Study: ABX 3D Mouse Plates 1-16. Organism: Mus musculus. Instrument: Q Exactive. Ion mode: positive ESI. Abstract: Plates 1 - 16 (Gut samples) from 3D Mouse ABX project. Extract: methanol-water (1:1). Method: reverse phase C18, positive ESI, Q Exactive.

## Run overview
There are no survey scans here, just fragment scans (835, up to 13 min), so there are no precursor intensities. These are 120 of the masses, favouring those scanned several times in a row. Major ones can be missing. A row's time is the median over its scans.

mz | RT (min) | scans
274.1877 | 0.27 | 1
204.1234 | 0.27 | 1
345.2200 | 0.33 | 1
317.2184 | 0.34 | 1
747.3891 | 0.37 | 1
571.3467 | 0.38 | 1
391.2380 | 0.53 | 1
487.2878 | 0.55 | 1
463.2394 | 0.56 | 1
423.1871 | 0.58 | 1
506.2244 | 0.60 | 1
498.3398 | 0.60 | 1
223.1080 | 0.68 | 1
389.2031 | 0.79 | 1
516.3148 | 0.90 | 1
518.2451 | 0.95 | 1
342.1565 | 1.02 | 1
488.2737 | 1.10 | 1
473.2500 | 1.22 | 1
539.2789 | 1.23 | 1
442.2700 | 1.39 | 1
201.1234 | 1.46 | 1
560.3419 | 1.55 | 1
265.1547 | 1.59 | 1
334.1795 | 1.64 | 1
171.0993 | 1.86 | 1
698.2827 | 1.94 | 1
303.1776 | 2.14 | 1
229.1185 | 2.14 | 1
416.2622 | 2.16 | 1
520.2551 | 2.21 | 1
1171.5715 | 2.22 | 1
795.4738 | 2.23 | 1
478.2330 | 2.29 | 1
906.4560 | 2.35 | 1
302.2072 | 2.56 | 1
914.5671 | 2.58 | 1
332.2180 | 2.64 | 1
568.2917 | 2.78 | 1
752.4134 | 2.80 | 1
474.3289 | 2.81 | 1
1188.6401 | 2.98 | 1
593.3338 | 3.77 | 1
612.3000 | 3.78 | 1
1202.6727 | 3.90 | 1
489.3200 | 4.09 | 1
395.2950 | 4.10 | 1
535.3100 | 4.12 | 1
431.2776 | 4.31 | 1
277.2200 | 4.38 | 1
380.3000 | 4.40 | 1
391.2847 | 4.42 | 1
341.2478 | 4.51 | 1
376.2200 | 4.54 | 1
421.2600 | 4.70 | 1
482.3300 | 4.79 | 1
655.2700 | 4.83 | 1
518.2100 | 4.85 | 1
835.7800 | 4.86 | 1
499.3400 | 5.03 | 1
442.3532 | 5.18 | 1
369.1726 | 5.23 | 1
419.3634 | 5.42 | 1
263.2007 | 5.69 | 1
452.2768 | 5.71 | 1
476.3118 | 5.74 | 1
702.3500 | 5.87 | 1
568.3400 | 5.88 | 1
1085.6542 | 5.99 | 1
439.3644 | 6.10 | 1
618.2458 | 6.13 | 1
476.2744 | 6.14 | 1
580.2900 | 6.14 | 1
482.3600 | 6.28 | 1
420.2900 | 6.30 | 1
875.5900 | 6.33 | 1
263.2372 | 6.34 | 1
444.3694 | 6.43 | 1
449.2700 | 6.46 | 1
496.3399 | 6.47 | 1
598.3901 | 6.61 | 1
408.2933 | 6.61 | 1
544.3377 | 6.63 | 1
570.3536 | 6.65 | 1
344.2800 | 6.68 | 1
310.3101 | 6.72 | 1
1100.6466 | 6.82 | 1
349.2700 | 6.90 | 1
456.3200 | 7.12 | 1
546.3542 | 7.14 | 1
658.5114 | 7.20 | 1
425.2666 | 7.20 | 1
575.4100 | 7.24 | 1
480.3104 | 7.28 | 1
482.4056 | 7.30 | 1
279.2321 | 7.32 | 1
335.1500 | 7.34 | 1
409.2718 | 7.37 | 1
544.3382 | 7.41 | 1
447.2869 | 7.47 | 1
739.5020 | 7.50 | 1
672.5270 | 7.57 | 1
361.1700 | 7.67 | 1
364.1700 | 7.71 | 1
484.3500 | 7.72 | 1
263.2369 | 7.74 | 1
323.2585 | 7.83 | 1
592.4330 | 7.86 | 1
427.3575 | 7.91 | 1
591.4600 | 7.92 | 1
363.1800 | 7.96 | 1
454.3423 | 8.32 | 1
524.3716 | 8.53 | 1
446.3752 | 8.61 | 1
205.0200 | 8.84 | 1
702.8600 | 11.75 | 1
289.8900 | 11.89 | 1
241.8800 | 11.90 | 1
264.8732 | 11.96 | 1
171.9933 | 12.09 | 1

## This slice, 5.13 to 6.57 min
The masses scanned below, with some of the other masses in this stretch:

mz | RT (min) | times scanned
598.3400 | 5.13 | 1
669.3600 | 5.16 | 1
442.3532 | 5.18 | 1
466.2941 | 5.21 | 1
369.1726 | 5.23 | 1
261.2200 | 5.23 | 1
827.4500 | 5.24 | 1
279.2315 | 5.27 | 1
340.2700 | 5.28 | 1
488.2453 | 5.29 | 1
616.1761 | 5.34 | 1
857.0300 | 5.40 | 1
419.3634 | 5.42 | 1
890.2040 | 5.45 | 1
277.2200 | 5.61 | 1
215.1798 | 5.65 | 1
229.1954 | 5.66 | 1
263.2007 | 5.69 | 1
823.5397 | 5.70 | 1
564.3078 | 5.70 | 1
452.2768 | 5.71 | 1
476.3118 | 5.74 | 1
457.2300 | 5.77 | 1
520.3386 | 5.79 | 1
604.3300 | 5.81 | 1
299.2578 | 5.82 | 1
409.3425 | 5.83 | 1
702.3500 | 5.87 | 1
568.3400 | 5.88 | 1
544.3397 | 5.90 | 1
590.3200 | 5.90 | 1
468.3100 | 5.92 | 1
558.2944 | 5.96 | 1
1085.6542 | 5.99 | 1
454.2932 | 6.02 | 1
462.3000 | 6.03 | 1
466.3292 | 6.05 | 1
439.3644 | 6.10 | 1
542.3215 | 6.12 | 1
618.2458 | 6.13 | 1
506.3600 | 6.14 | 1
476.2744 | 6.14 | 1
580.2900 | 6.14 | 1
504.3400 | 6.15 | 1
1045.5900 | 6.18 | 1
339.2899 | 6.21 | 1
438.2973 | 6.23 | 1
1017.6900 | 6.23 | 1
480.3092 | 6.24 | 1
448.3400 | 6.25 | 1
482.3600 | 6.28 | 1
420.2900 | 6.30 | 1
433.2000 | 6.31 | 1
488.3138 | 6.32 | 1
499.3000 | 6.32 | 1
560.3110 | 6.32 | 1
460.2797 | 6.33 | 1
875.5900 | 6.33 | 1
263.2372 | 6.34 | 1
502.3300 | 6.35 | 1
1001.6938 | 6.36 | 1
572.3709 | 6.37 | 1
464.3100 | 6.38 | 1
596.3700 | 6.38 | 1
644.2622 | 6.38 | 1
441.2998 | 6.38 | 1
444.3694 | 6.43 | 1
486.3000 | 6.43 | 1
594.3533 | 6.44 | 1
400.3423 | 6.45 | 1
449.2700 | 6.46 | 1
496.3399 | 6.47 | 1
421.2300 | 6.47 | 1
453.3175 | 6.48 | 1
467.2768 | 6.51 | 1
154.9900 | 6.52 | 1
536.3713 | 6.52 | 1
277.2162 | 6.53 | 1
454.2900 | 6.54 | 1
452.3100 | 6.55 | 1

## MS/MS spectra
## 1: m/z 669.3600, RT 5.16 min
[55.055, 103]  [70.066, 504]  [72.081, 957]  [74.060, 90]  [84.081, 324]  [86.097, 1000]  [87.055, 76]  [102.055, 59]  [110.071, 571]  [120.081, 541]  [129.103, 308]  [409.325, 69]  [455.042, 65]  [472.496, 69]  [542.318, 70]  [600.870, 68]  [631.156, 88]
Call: By mass alone: 129.103 C6H13N2O+, 120.081 C8H10N+, 110.071 C5H8N3+, 102.055 C4H8NO2+, 87.055 C3H7N2O+, 86.097 C5H12N+, 84.081 C5H10N+, 74.060 C3H8NO+, 72.081 C4H10N+, 70.066 C4H8N+, 55.055 C4H7+. Possible markers: 120.081 (phenylalanine immonium), 110.071 (histidine immonium), 86.097 (leucine or isoleucine immonium).

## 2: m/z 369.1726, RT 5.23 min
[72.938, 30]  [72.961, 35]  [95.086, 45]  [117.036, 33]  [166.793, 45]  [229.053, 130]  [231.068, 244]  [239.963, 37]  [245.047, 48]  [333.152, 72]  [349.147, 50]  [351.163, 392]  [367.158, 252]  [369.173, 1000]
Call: Reads as iron adduct ion (FeC18H33O4+). Estimated probability 0.64.

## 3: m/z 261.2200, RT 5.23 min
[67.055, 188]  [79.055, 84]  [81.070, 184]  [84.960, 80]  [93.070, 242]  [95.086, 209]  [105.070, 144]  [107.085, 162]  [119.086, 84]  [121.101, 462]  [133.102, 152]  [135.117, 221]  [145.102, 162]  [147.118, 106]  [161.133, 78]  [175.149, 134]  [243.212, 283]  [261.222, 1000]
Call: By mass alone: 161.133 C12H17+, 145.102 C11H13+, 135.117 C10H15+, 133.102 C10H13+, 121.101 C9H13+, 119.086 C9H11+, 107.085 C8H11+, 105.070 C8H9+, 95.086 C7H11+, 93.070 C7H9+, 81.070 C6H9+, 79.055 C6H7+, 67.055 C5H7+.

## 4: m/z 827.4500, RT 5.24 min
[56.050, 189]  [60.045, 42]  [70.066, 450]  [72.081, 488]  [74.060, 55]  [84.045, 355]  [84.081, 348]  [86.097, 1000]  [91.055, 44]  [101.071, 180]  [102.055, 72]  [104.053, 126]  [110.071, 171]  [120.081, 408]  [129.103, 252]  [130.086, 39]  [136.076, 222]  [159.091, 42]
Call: By mass alone: 136.076 C8H10NO+, 129.103 C6H13N2O+, 120.081 C8H10N+, 110.071 C5H8N3+, 102.055 C4H8NO2+, 101.071 C4H9N2O+, 86.097 C5H12N+, 84.081 C5H10N+, 84.045 C4H6NO+, 74.060 C3H8NO+, 72.081 C4H10N+, 70.066 C4H8N+, 56.050 C3H6N+. Possible markers: 136.076 (tyrosine immonium), 120.081 (phenylalanine immonium), 110.071 (histidine immonium).

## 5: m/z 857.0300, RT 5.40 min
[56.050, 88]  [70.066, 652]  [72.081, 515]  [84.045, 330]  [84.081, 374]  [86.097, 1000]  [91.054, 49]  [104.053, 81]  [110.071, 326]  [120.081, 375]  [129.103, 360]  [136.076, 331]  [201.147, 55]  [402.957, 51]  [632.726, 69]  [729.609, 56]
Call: By mass alone: 129.103 C6H13N2O+, 120.081 C8H10N+, 110.071 C5H8N3+, 86.097 C5H12N+, 84.081 C5H10N+, 84.045 C4H6NO+, 72.081 C4H10N+, 70.066 C4H8N+, 56.050 C3H6N+. Possible markers: 120.081 (phenylalanine immonium), 110.071 (histidine immonium), 86.097 (leucine or isoleucine immonium).

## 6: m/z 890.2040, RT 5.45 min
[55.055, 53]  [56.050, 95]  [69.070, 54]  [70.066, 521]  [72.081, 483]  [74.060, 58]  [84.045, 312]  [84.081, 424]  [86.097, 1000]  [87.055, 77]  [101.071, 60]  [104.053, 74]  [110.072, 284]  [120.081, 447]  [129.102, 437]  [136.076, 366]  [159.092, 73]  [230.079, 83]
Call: By mass alone: 159.092 C10H11N2+, 136.076 C8H10NO+, 129.102 C6H13N2O+, 120.081 C8H10N+, 110.072 C5H8N3+, 101.071 C4H9N2O+, 87.055 C3H7N2O+, 86.097 C5H12N+, 84.081 C5H10N+, 84.045 C4H6NO+, 74.060 C3H8NO+, 72.081 C4H10N+, 70.066 C4H8N+, 69.070 C5H9+, 56.050 C3H6N+, 55.055 C4H7+. Possible markers: 136.076 (tyrosine immonium), 120.081 (phenylalanine immonium), 110.072 (histidine immonium).

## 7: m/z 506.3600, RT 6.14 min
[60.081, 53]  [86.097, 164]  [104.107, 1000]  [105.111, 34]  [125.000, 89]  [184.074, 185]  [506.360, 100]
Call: Probably LPC O-18:2, C26H52NO6P, as [M+H]+. Estimated probability 0.78.
Assigned peaks: 506.360: C26H53NO6P+ precursor; 184.074: C5H15NO4P+; 125.000: C2H6O4P+; 104.107: C5H14NO+; 86.097: C5H12N+; 60.081: C3H10N+

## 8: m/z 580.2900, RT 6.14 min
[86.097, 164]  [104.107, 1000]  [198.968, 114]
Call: By mass alone: 104.107 C5H14NO+, 86.097 C5H12N+. Possible markers: 104.107 (choline), 86.097 (leucine or isoleucine immonium). Ranked ion formulas (unconfirmed): C28H47NNaO8S+, score 0.24.

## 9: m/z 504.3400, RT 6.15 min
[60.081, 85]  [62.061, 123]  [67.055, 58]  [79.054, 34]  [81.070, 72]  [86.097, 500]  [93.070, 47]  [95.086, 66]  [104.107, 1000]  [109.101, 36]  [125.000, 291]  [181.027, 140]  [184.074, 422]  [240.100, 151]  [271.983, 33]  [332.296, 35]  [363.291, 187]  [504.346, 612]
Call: Tentatively the lipid LPC O-16:0 (C24H52NO6P, [M+Na]+). This scan alone may not settle the call. Estimated probability 0.52.
Assigned peaks: 504.346: C24H52NNaO6P+ precursor; 363.291: C23H39O3+; 104.107: C5H14NO+; 95.086: C7H11+; 93.070: C7H9+; 86.097: C5H12N+; 81.070: C6H9+; 67.055: C5H7+; 62.061: C2H8NO+; 60.081: C3H10N+

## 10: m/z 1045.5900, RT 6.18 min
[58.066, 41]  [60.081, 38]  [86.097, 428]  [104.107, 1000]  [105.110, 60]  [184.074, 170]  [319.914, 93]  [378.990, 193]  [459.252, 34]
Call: By mass alone: 104.107 C5H14NO+, 86.097 C5H12N+. Possible markers: 104.107 (choline).

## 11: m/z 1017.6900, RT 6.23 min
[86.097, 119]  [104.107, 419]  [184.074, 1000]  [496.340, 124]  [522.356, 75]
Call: By mass alone: 104.107 C5H14NO+, 86.097 C5H12N+. Possible markers: 104.107 (choline).

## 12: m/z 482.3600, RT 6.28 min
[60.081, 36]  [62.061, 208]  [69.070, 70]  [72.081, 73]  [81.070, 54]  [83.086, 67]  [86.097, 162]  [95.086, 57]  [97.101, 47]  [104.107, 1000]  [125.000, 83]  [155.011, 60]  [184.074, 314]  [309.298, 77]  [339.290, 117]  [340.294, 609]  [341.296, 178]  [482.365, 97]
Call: Tentatively the lipid LPC O-16:0 (C24H52NO6P, [M+H]+). Estimated probability 0.56.
Assigned peaks: 482.365: C24H53NO6P+ precursor; 339.290: C21H39O3+; 184.074: C5H15NO4P+; 155.011: C3H8O5P+; 125.000: C2H6O4P+; 104.107: C5H14NO+; 97.101: C7H13+; 95.086: C7H11+; 86.097: C5H12N+; 83.086: C6H11+; 81.070: C6H9+; 72.081: C4H10N+; 69.070: C5H9+; 62.061: C2H8NO+

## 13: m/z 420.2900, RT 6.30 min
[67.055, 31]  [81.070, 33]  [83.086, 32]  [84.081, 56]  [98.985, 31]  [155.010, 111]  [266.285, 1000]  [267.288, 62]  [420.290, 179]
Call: By mass alone: 84.081 C5H10N+. Ranked ion formulas (unconfirmed): C28H38NO2+, score 0.65.

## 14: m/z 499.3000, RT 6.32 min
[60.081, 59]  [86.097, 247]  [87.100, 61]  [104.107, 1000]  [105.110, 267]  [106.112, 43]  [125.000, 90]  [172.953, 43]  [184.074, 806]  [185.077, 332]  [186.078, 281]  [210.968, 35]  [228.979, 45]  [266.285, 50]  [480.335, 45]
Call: By mass alone: 104.107 C5H14NO+, 86.097 C5H12N+, 60.081 C3H10N+. Possible markers: 104.107 (choline).

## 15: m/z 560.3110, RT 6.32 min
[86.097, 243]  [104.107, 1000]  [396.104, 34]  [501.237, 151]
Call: Probably LPC 18:1, C26H52NO7P, as [M+K]+. Estimated probability 0.89.
Assigned peaks: 501.237: C23H43KO7P+ loss of C3H9N; 104.107: C5H14NO+; 86.097: C5H12N+

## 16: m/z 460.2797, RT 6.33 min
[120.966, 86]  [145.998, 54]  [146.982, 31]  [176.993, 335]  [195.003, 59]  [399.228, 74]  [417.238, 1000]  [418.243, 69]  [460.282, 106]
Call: Tentatively the lipid LPE O-16:1 (C21H44NO6P, [M+Na]+). Estimated probability 0.54.
Assigned peaks: 460.282: C21H44NNaO6P+ precursor; 417.238: C19H39NaO6P+ loss of C2H5N; 399.228: C19H37NaO5P+ loss of C2H7NO; 195.003: C3H9NaO6P+; 176.993: C3H7NaO5P+; 145.998: C2H6NNaO3P+

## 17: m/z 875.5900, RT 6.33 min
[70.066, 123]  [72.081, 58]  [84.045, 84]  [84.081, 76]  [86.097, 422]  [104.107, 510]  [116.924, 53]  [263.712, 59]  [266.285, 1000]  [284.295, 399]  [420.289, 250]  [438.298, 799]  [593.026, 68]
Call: Elutes with scan 16, and together they fit one molecule, C21H44NO6P, as [M+Na]+ there and [2M+H]+ here. Tentatively the lipid LPE O-16:1 (C21H44NO6P, [2M+H]+). This ion alone may not settle the call. Estimated probability 0.67.
Assigned peaks: 438.298: C21H45NO6P+; 284.295: C18H38NO+; 266.285: C18H36N+; 104.107: C5H14NO+; 86.097: C5H12N+; 84.081: C5H10N+; 84.045: C4H6NO+; 72.081: C4H10N+; 70.066: C4H8N+

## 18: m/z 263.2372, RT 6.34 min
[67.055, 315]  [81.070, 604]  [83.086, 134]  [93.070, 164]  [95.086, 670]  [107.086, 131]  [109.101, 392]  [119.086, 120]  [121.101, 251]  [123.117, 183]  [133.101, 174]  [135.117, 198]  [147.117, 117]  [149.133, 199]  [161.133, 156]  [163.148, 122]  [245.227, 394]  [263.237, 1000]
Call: Composition C18H31O+; not identified further. Estimated probability 1.00. Class: Fatty Acyls.
Assigned peaks: 263.237: C18H31O+ precursor; 245.227: C18H29+ loss of H2O; 163.148: C12H19+; 161.133: C12H17+; 149.133: C11H17+; 147.117: C11H15+; 135.117: C10H15+; 133.101: C10H13+; 123.117: C9H15+; 121.101: C9H13+; 119.086: C9H11+; 109.101: C8H13+; 107.086: C8H11+; 95.086: C7H11+; 93.070: C7H9+; 83.086: C6H11+; 81.070: C6H9+; 67.055: C5H7+

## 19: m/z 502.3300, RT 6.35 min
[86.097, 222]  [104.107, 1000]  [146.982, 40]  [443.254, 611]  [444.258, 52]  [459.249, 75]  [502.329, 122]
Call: Ion C24H50NNaO6P+, likely [M+Na]+ of C24H50NO6P; structure open. Estimated probability 1.00. Class: Glycerophospholipids.
Assigned peaks: 502.329: C24H50NNaO6P+ precursor; 443.254: C21H41NaO6P+ loss of C3H9N; 146.982: C2H5NaO4P+; 104.107: C5H14NO+; 86.097: C5H12N+

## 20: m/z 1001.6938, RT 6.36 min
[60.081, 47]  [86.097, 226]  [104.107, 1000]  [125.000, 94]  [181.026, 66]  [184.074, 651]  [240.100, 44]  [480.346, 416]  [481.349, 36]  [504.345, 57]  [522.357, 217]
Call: By mass alone: 104.107 C5H14NO+, 86.097 C5H12N+. Possible markers: 104.107 (choline).

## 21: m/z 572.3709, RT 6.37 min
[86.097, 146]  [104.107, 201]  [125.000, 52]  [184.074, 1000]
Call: Level 3: LPC 22:4 | C30H54NO7P | [M+H]+. Double-bond position and branching are not determined.
Assigned peaks: 184.074: C5H15NO4P+; 125.000: C2H6O4P+; 104.107: C5H14NO+; 86.097: C5H12N+

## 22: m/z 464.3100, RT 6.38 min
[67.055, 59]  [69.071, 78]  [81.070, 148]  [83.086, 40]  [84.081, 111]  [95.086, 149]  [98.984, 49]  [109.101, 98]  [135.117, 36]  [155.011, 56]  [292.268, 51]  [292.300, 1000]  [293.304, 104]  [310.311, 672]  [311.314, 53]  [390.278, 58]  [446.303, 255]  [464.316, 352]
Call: By mass alone: 109.101 C8H13+, 95.086 C7H11+, 84.081 C5H10N+, 81.070 C6H9+, 69.071 C5H9+, 67.055 C5H7+.

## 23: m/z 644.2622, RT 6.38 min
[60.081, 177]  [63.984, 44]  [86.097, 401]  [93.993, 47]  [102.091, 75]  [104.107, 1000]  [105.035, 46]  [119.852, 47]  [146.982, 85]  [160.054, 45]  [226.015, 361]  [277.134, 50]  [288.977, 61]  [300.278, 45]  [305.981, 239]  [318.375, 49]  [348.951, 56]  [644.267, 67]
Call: By mass alone: 104.107 C5H14NO+, 102.091 C5H12NO+, 86.097 C5H12N+, 60.081 C3H10N+. Possible markers: 104.107 (choline), 86.097 (leucine or isoleucine immonium).

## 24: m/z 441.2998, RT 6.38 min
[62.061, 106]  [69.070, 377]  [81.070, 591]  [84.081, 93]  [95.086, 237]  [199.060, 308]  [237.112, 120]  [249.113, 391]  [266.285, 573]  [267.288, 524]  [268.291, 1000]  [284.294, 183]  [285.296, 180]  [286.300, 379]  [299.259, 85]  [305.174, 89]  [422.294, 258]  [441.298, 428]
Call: Tentative composition C28H41O4+. This scan alone may not settle the call. Some main peaks are unassigned, so the spectrum may be mixed.

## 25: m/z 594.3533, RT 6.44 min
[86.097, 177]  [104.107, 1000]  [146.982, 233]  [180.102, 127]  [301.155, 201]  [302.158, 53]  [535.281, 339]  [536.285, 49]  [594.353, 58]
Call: Appears at about the same time as scan 21, and together they fit one molecule, C30H54NO7P, as [M+H]+ there and [M+Na]+ here. Tentatively the lipid LPC 22:4 (C30H54NO7P, [M+Na]+). Estimated probability 0.58.
Assigned peaks: 594.353: C30H54NNaO7P+ precursor; 535.281: C27H45NaO7P+ loss of C3H9N; 301.155: C13H27NaO4P+; 180.102: C10H14NO2+; 146.982: C2H5NaO4P+; 104.107: C5H14NO+; 86.097: C5H12N+

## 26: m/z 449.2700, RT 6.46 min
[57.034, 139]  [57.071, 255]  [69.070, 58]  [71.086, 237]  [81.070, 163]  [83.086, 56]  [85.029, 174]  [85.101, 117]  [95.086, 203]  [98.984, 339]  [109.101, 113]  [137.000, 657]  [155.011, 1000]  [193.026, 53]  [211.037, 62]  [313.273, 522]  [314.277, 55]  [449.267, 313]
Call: By mass alone: 109.101 C8H13+, 95.086 C7H11+, 85.101 C6H13+, 85.029 C4H5O2+, 83.086 C6H11+, 81.070 C6H9+, 71.086 C5H11+, 69.070 C5H9+, 57.071 C4H9+, 57.034 C3H5O+.

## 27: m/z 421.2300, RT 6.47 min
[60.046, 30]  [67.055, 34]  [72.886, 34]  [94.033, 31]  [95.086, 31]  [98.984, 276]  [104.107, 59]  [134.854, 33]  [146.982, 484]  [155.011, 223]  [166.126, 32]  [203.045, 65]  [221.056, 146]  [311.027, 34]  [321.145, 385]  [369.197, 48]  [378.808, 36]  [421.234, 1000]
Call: Likely Tri(butoxyethyl)phosphate, CCCCOCCOP(=O)(OCCOCCCC)OCCOCCCC (C18H39O7P, [M+Na]+). Estimated probability 0.83. Class: Organic phosphoric acids and derivatives.
Ranked candidates for C18H39O7P [M+Na]+: 0.83 Tri(butoxyethyl)phosphate, CCCCOCCOP(=O)(OCCOCCCC)OCCOCCCC; 0.03 tris[2-(2-methylpropoxy)ethyl] phosphate, CC(C)COCCOP(=O)(OCCOCC(C)C)OCCOCC(C)C; 0.14 not listed
Assigned peaks: 421.234: C18H39NaO7P+ precursor; 321.145: C12H27NaO6P+; 221.056: C6H15NaO5P+; 203.045: C6H13NaO4P+; 146.982: C2H5NaO4P+; 95.086: C7H11+; 67.055: C5H7+

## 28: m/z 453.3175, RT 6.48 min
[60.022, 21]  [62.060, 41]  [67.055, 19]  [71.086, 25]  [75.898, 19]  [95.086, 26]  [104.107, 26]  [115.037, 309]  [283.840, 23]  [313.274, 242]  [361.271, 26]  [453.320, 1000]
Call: Ion C24H46NaO6+, likely [M+Na]+ of C24H46O6; structure open. Estimated probability 0.87.
Assigned peaks: 453.320: C24H46NaO6+ precursor; 361.271: C21H38NaO3+ loss of C3H8O3; 313.274: C19H37O3+; 115.037: C3H8NaO3+; 95.086: C7H11+; 71.086: C5H11+; 67.055: C5H7+

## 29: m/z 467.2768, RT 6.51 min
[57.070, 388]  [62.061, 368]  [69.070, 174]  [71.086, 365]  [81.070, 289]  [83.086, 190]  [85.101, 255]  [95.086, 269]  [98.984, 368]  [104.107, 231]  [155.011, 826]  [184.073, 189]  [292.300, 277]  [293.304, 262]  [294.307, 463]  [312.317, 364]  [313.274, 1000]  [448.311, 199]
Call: Tentative composition C22H44O8P+. This scan alone may not settle the call. Estimated probability 0.88.
Assigned peaks: 313.274: C19H37O3+; 155.011: C3H8O5P+; 98.984: H4O4P+; 95.086: C7H11+; 85.101: C6H13+; 83.086: C6H11+; 81.070: C6H9+; 71.086: C5H11+; 69.070: C5H9+; 57.070: C4H9+

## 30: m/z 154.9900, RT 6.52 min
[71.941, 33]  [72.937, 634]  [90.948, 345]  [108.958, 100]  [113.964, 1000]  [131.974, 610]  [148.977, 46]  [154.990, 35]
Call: Reads as inorganic or metal-containing ion. Estimated probability 0.80.

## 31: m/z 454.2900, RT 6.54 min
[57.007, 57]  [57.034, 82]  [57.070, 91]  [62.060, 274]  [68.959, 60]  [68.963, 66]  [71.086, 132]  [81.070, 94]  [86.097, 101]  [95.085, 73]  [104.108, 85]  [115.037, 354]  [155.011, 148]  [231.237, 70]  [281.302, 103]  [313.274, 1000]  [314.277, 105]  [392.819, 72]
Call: Probably LPE 16:0, C21H44NO7P, as [M+H]+. Estimated probability 0.78.
Assigned peaks: 313.274: C19H37O3+; 155.011: C3H8O5P+; 104.108: C5H14NO+; 95.085: C7H11+; 86.097: C5H12N+; 81.070: C6H9+; 71.086: C5H11+; 62.060: C2H8NO+; 57.070: C4H9+; 57.034: C3H5O+

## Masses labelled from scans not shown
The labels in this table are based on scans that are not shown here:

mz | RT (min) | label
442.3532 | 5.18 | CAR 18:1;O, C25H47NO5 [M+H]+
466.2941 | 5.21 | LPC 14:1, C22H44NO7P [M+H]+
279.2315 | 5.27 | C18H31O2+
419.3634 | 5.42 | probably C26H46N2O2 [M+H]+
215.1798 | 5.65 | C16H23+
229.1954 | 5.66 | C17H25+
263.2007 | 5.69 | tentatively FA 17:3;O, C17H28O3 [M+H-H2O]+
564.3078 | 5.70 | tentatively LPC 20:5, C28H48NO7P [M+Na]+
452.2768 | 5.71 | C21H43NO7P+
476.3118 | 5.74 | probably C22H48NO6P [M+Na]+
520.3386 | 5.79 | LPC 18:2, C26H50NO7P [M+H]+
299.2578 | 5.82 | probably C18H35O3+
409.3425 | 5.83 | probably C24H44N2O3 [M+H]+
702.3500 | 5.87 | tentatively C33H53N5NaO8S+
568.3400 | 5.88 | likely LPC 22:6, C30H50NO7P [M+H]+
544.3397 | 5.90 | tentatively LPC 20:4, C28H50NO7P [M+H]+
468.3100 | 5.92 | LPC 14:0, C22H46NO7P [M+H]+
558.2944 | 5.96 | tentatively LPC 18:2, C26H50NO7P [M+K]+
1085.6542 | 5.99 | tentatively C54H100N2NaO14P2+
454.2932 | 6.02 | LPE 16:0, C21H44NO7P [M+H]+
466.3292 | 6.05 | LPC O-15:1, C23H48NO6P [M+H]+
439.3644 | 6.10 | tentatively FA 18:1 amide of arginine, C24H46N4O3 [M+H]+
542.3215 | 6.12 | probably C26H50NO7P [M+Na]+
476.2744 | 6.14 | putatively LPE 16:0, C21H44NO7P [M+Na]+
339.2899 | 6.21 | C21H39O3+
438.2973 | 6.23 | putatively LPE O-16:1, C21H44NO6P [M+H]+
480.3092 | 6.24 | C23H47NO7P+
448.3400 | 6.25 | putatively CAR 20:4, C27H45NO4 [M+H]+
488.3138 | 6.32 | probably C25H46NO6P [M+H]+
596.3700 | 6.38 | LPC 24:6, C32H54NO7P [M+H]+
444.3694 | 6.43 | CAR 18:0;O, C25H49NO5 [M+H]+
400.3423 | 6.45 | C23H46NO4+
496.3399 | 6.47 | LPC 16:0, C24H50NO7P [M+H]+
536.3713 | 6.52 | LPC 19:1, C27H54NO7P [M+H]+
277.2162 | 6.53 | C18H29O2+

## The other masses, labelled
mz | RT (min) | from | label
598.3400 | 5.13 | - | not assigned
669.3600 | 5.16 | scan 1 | not assigned
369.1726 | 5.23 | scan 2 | probably an iron adduct ion
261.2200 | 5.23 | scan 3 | not assigned
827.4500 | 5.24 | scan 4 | not assigned
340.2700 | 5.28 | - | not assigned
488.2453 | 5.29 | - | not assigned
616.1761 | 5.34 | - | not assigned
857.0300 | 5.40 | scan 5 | not assigned
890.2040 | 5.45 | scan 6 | not assigned
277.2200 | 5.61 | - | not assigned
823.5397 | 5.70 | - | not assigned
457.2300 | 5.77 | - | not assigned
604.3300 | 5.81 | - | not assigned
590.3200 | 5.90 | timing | probably [M+Na]+ of the molecule that gives 568.3400 (likely LPC 22:6)
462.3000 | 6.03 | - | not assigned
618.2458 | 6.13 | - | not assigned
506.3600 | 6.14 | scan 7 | likely LPC O-18:2, C26H52NO6P [M+H]+
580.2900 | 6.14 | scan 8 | not assigned
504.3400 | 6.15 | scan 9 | tentatively LPC O-16:0, C24H52NO6P [M+Na]+
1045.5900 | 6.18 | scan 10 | not assigned
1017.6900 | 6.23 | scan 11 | not assigned
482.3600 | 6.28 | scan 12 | tentatively LPC O-16:0, C24H52NO6P [M+H]+
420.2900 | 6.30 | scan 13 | not assigned
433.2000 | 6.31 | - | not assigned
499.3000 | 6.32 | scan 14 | not assigned
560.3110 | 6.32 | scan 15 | likely LPC 18:1, C26H52NO7P [M+K]+
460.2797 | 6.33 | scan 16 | tentatively LPE O-16:1, C21H44NO6P [M+Na]+
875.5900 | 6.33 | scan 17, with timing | probably [2M+H]+ of the molecule that gives 460.2797 (tentatively LPE O-16:1)
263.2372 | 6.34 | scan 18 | C18H31O+
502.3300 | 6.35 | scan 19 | probably C24H50NO6P [M+Na]+
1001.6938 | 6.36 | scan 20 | not assigned
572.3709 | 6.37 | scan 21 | LPC 22:4, C30H54NO7P [M+H]+
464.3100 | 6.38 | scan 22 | not assigned
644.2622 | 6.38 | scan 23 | not assigned
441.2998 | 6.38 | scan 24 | tentatively C28H41O4+ (the spectrum may be mixed)
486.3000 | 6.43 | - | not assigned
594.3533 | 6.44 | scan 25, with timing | probably [M+Na]+ of the molecule that gives 572.3709 (LPC 22:4)
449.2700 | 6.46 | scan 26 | not assigned
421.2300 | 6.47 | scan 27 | likely Tri(butoxyethyl)phosphate, C18H39O7P [M+Na]+, usually a lab contaminant
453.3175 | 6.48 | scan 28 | probably C24H46O6 [M+Na]+
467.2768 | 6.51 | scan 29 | tentatively C22H44O8P+
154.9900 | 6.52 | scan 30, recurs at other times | probably an inorganic or metal-containing ion (perhaps background, or a peak's tail)
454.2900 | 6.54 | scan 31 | likely LPE 16:0, C21H44NO7P [M+H]+
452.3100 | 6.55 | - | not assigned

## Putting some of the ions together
- At 5.88 min, 2 masses probably come from one molecule, likely LPC 22:6 (C30H50NO7P): 568.3400 [M+H]+ and 590.3200 [M+Na]+.
- At 6.33 min, 2 masses probably come from one molecule, tentatively LPE O-16:1 (C21H44NO6P): 460.2797 [M+Na]+ and 875.5900 [2M+H]+.
- At 6.37 min, 2 masses probably come from one molecule, LPC 22:4 (C30H54NO7P): 572.3709 [M+H]+ and 594.3533 [M+Na]+.